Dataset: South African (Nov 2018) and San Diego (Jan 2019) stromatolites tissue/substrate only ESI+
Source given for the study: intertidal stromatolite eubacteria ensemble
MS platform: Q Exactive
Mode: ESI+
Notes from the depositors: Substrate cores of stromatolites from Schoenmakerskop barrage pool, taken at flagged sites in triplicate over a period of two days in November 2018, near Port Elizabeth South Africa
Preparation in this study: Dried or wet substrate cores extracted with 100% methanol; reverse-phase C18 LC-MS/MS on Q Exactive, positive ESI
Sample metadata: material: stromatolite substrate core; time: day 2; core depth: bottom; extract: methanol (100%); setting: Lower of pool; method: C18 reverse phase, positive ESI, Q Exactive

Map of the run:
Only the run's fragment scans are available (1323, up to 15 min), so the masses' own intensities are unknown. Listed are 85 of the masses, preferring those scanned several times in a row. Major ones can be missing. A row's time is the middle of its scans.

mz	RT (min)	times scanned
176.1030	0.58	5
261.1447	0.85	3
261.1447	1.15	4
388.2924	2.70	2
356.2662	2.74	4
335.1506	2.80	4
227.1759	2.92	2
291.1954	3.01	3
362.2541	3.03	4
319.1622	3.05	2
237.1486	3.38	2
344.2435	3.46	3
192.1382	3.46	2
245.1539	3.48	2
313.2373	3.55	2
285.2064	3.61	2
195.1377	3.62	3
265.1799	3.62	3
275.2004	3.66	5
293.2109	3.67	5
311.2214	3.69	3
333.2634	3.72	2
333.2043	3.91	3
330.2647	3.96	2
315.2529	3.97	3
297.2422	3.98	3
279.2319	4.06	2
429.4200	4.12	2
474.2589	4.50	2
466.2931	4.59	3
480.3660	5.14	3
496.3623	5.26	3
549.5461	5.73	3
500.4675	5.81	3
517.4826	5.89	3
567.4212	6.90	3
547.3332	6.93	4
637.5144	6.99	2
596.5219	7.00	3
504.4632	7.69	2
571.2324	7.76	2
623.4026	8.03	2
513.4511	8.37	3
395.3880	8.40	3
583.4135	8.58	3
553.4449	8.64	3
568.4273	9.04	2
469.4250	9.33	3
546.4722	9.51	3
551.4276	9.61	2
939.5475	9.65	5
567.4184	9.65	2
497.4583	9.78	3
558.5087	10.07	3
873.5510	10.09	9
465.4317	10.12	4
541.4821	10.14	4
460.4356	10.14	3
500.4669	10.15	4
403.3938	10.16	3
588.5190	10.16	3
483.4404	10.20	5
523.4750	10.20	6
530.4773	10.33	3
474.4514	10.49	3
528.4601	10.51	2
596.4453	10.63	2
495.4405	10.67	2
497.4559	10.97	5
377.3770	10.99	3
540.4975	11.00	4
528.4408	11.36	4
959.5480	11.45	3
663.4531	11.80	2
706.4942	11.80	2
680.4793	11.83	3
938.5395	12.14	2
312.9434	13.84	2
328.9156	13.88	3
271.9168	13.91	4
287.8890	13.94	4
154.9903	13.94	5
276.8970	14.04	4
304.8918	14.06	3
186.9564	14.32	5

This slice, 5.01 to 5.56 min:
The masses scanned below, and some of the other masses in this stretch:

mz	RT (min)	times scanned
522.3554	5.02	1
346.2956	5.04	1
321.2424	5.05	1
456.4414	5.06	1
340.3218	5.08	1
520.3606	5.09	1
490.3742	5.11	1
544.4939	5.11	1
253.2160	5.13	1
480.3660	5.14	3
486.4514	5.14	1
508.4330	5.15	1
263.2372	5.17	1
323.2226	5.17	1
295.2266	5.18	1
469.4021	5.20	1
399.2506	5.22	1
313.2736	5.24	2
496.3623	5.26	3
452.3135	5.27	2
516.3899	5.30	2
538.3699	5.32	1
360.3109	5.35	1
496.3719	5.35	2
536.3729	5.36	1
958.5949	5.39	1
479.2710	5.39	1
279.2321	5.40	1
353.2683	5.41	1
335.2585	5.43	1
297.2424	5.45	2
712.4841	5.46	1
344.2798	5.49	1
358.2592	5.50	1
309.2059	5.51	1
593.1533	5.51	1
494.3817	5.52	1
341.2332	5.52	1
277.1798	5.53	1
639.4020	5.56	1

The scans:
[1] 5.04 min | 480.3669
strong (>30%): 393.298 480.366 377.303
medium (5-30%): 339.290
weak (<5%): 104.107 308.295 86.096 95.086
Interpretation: Ion formula probably C26H51NNaO5+. This scan alone may not settle the call. Confidence 0.68.
Peaks: 339.290 C21H39O3+; 377.303 C22H42NaO3+; 393.298 C22H42NaO4+; 480.366 C26H51NNaO5+ precursor

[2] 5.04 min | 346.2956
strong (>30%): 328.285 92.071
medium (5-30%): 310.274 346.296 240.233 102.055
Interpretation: Likely formula C19H39NO4 ([M+H]+, ion C19H40NO4+). Confidence 1.00.
Peaks: 92.071 C3H10NO2+; 102.055 C4H8NO2+; 240.233 C15H30NO+; 310.274 C19H36NO2+; 328.285 C19H38NO3+; 346.296 C19H40NO4+ precursor
Ranked candidates for C19H39NO4 [M+H]+: CCCCCCCCCCCCCCC(O)C(=O)NC(CO)CO (in silico): 0.14; other: 0.86

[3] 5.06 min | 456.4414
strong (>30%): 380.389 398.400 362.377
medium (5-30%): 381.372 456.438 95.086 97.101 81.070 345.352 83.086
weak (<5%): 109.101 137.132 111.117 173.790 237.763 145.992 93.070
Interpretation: Ion formula probably C28H58NO3+. Confidence 0.88.
Peaks: 81.070 C6H9+; 83.086 C6H11+; 95.086 C7H11+; 97.101 C7H13+; 109.101 C8H13+; 345.352 C25H45+; 362.377 C25H48N+; 380.389 C25H50NO+; 381.372 C25H49O2+; 398.400 C25H52NO2+; 456.438 C28H58NO3+ precursor

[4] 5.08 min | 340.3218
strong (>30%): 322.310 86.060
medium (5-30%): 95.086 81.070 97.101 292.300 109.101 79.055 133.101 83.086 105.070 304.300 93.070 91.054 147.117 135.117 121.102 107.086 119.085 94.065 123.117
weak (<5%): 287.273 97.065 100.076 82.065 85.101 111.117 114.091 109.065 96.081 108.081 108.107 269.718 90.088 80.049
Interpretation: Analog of SPB 17:1;O2; mass difference +54.0470, +C4H6. So [M+H]+ of C21H41NO2. The scaffold is a hypothesis.
Peaks: 79.055 C6H7+; 80.049 C5H6N+; 81.070 C6H9+; 82.065 C5H8N+; 83.086 C6H11+; 85.101 C6H13+; 86.060 C4H8NO+; 91.054 C7H7+; 93.070 C7H9+; 94.065 C6H8N+; 95.086 C7H11+; 96.081 C6H10N+; 97.065 C6H9O+; 97.101 C7H13+; 100.076 C5H10NO+; 105.070 C8H9+; 107.086 C8H11+; 108.081 C7H10N+; 109.101 C8H13+; 111.117 C8H15+; 123.117 C9H15+; 133.101 C10H13+; 135.117 C10H15+; 147.117 C11H15+; 292.300 C20H38N+; 304.300 C21H38N+; 322.310 C21H40NO+

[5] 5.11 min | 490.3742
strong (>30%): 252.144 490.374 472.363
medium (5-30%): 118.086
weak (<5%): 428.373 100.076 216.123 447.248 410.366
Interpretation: Ion formula probably C26H52NO7+. Confidence 0.90.
Peaks: 118.086 C5H12NO2+; 252.144 C10H22NO6+; 428.373 C25H50NO4+; 472.363 C26H50NO6+; 490.374 C26H52NO7+ precursor

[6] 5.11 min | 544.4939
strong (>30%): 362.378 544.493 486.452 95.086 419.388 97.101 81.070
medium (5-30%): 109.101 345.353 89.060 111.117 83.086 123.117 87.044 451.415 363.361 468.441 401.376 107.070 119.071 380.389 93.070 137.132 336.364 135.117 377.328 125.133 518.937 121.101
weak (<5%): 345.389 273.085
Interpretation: Ranked ion formulas (unconfirmed): C32H66NO5+, score 0.30. Low-mass fragments fit 137.132 C10H17+, 135.117 C10H15+, 125.133 C9H17+, 123.117 C9H15+, 119.071 C5H11O3+, 111.117 C8H15+, 109.101 C8H13+, 107.070 C4H11O3+, 97.101 C7H13+, 95.086 C7H11+, 93.070 C7H9+, 89.060 C4H9O2+, 87.044 C4H7O2+, 83.086 C6H11+, 81.070 C6H9+. Commonly read as 89.060 (polyethylene glycol unit), though other structures fit.

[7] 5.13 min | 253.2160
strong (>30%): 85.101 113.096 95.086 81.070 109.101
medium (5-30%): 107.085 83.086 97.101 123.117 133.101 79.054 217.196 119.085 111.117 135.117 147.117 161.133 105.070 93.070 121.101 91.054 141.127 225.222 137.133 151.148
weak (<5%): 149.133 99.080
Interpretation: Ion formula C16H29O2+; adduct and structure open. Confidence 1.00.
Peaks: 79.054 C6H7+; 81.070 C6H9+; 83.086 C6H11+; 85.101 C6H13+; 91.054 C7H7+; 93.070 C7H9+; 95.086 C7H11+; 97.101 C7H13+; 99.080 C6H11O+; 105.070 C8H9+; 107.085 C8H11+; 109.101 C8H13+; 111.117 C8H15+; 113.096 C7H13O+; 119.085 C9H11+; 123.117 C9H15+; 133.101 C10H13+; 135.117 C10H15+; 137.133 C10H17+; 141.127 C9H17O+; 149.133 C11H17+; 151.148 C11H19+; 217.196 C16H25+; 225.222 C15H29O+

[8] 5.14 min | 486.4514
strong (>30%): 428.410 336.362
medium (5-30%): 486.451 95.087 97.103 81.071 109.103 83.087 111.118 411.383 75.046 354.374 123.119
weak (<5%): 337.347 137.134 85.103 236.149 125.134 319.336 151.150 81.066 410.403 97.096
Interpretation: Ion formula C29H60NO4+; adduct and structure open. Confidence 0.92.
Peaks: 336.362 C23H46N+; 337.347 C23H45O+; 354.374 C23H48NO+; 411.383 C26H51O3+; 428.410 C26H54NO3+; 486.451 C29H60NO4+ precursor

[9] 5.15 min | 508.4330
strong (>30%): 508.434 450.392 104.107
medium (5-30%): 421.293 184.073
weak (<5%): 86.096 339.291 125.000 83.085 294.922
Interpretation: Ion formula C29H59NNaO4+; adduct and structure open. Another ion of the same compound would help confirm this. Confidence 0.91.
Peaks: 86.096 C5H12N+; 104.107 C5H14NO+; 450.392 C26H53NNaO3+; 508.434 C29H59NNaO4+ precursor

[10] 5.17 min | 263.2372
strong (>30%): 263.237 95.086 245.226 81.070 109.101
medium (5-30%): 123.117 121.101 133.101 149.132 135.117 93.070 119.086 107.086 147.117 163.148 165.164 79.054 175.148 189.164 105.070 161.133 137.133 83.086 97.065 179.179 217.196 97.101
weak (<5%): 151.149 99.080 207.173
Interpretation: Ion formula C18H31O+; adduct and structure open. Confidence 1.00.
Peaks: 79.054 C6H7+; 81.070 C6H9+; 83.086 C6H11+; 93.070 C7H9+; 95.086 C7H11+; 97.065 C6H9O+; 97.101 C7H13+; 99.080 C6H11O+; 105.070 C8H9+; 107.086 C8H11+; 109.101 C8H13+; 119.086 C9H11+; 123.117 C9H15+; 133.101 C10H13+; 135.117 C10H15+; 137.133 C10H17+; 147.117 C11H15+; 149.132 C11H17+; 151.149 C11H19+; 161.133 C12H17+; 163.148 C12H19+; 165.164 C12H21+; 175.148 C13H19+; 179.179 C13H23+; 189.164 C14H21+; 217.196 C16H25+; 245.226 C18H29+; 263.237 C18H31O+ precursor

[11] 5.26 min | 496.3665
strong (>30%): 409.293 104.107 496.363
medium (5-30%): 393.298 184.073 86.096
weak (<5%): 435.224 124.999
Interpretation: Low-mass fragments fit 104.107 C5H14NO+, 86.096 C5H12N+. Commonly read as 104.107 (choline), though other structures fit.

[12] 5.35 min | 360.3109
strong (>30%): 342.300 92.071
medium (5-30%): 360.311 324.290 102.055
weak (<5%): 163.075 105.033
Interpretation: Likely formula C20H41NO4 ([M+H]+, ion C20H42NO4+). Confidence 0.98.
Peaks: 92.071 C3H10NO2+; 102.055 C4H8NO2+; 324.290 C20H38NO2+; 342.300 C20H40NO3+; 360.311 C20H42NO4+ precursor

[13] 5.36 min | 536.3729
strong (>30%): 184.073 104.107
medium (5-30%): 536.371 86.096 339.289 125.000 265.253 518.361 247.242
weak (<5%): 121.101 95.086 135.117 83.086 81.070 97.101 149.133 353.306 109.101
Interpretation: Lipid: LPC 19:1 (C27H54NO7P, [M+H]+).
Peaks: 86.096 C5H12N+; 95.086 C7H11+; 104.107 C5H14NO+; 125.000 C2H6O4P+; 184.073 C5H15NO4P+; 247.242 C18H31+; 265.253 C18H33O+; 339.289 C21H39O3+; 518.361 C27H53NO6P+; 536.371 C27H55NO7P+ precursor

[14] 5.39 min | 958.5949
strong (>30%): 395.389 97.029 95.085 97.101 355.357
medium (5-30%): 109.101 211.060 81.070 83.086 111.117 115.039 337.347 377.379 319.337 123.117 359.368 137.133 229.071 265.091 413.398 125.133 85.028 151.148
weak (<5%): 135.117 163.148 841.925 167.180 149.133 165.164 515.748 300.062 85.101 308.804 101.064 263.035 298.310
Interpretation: Ion formula probably C46H88NO19+. Confidence 0.57.
Peaks: 81.070 C6H9+; 83.086 C6H11+; 85.028 C4H5O2+; 95.085 C7H11+; 97.029 C5H5O2+; 97.101 C7H13+; 109.101 C8H13+; 111.117 C8H15+; 115.039 C5H7O3+; 123.117 C9H15+; 125.133 C9H17+; 137.133 C10H17+; 151.148 C11H19+; 211.060 C10H11O5+; 229.071 C10H13O6+; 265.091 C10H17O8+; 319.337 C23H43+; 337.347 C23H45O+; 355.357 C23H47O2+; 359.368 C26H47+; 377.379 C26H49O+; 395.389 C26H51O2+; 413.398 C26H53O3+

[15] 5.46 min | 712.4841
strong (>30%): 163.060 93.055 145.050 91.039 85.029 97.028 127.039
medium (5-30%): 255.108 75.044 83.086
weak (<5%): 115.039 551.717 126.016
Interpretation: Likely formula C35H66O13 ([M+NH4]+, ion C35H70NO13+). Confidence 0.99.
Peaks: 75.044 C3H7O2+; 83.086 C6H11+; 85.029 C4H5O2+; 91.039 C3H7O3+; 93.055 C3H9O3+; 97.028 C5H5O2+; 115.039 C5H7O3+; 127.039 C6H7O3+; 145.050 C6H9O4+; 163.060 C6H11O5+; 255.108 C9H19O8+

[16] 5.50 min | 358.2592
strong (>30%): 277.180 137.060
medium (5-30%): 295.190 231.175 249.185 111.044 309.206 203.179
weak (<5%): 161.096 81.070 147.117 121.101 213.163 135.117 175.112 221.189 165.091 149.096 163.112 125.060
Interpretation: Tentatively COC(=O)CCCCCCCCCCC1(OC)OC(=O)C(C)=C1C or a related isomer (C19H32O5, [M+NH4]+). Confidence 0.50.
Peaks: 111.044 C6H7O2+; 137.060 C8H9O2+; 161.096 C11H13O+; 231.175 C16H23O+; 249.185 C16H25O2+; 277.180 C17H25O3+; 295.190 C17H27O4+; 309.206 C18H29O4+
Ranked candidates for C19H32O5 [M+NH4]+: COC(=O)CCCCCCCCCCC1(OC)OC(=O)C(C)=C1C: 0.36; COC1(OC)CC(=O)C(CCCCCCCCCCO)=C(C)C1=O: 0.04; other: 0.60

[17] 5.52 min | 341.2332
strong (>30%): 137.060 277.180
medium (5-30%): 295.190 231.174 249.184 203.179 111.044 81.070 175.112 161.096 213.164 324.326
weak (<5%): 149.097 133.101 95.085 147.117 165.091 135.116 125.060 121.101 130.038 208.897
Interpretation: Elutes with scan 16, and the two masses fit one molecule, C19H32O5, as [M+NH4]+ there and [M+H]+ here. So this ion is probably C19H33O5+.
Peaks: 81.070 C6H9+; 95.085 C7H11+; 111.044 C6H7O2+; 133.101 C10H13+; 137.060 C8H9O2+; 147.117 C11H15+; 149.097 C10H13O+; 161.096 C11H13O+; 165.091 C10H13O2+; 175.112 C12H15O+; 203.179 C15H23+; 213.164 C16H21+; 231.174 C16H23O+; 249.184 C16H25O2+; 277.180 C17H25O3+; 295.190 C17H27O4+
Ranked candidates for C19H32O5 [M+H]+: COC(=O)CCCCCCCCCCC1(OC)OC(=O)C(C)=C1C: 0.26; CCOC(=O)CCCCCCCCCCC1(O)OC(=O)C(C)=C1C (in silico): 0.03; other: 0.71

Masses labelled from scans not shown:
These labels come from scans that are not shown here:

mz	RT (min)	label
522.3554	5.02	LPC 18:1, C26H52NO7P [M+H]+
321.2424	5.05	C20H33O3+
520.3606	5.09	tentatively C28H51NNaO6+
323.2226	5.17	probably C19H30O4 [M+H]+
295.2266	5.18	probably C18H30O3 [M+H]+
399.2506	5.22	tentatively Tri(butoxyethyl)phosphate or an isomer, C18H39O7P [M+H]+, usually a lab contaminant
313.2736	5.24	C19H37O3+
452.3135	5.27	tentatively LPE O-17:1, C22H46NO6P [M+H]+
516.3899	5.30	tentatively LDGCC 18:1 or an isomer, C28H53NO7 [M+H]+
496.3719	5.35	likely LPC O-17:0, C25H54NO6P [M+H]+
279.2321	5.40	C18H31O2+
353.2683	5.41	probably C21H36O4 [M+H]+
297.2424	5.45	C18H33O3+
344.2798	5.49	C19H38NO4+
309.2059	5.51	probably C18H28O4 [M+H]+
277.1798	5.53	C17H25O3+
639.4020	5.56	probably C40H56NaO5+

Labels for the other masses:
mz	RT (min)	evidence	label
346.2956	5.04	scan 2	probably C19H39NO4 [M+H]+
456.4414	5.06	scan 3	tentatively C28H58NO3+
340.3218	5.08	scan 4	probably C21H41NO2 [M+H]+
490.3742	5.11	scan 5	tentatively C26H52NO7+
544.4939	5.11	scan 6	not assigned
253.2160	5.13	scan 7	C16H29O2+
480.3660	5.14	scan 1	tentatively C26H51NNaO5+
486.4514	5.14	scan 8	C29H60NO4+
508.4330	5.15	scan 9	probably C29H59NNaO4+
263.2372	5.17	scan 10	C18H31O+
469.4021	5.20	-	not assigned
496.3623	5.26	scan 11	not assigned
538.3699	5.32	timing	probably [M+Na]+ of the molecule that gives 516.3899 (tentatively LDGCC 18:1 or an isomer)
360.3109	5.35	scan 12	probably C20H41NO4 [M+H]+
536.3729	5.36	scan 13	LPC 19:1, C27H54NO7P [M+H]+
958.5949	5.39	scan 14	tentatively C46H88NO19+
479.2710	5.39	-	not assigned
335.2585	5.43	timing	probably [M+H-H2O]+ of the molecule that gives 353.2683 (C21H36O4)
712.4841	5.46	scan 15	probably C35H66O13 [M+NH4]+
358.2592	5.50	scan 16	tentatively COC(=O)CCCCCCCCCCC1(OC)OC(=O)C(C)=C1C or an isomer, C19H32O5 [M+NH4]+
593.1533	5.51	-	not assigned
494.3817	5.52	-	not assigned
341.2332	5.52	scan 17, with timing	probably [M+H]+ of the molecule that gives 358.2592 (tentatively COC(=O)CCCCCCCCCCC1(OC)OC(=O)C(C)=C1C or an isomer)

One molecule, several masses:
- At 5.30 min, 2 masses probably come from one molecule, tentatively LDGCC 18:1 or an isomer (C28H53NO7): 516.3899 [M+H]+ and 538.3699 [M+Na]+.
- At 5.41 min, 2 masses probably come from one molecule, C21H36O4: 353.2683 [M+H]+ and 335.2585 [M+H-H2O]+.
- At 5.50 min, 2 masses probably come from one molecule, tentatively COC(=O)CCCCCCCCCCC1(OC)OC(=O)C(C)=C1C or an isomer (C19H32O5): 358.2592 [M+NH4]+ and 341.2332 [M+H]+.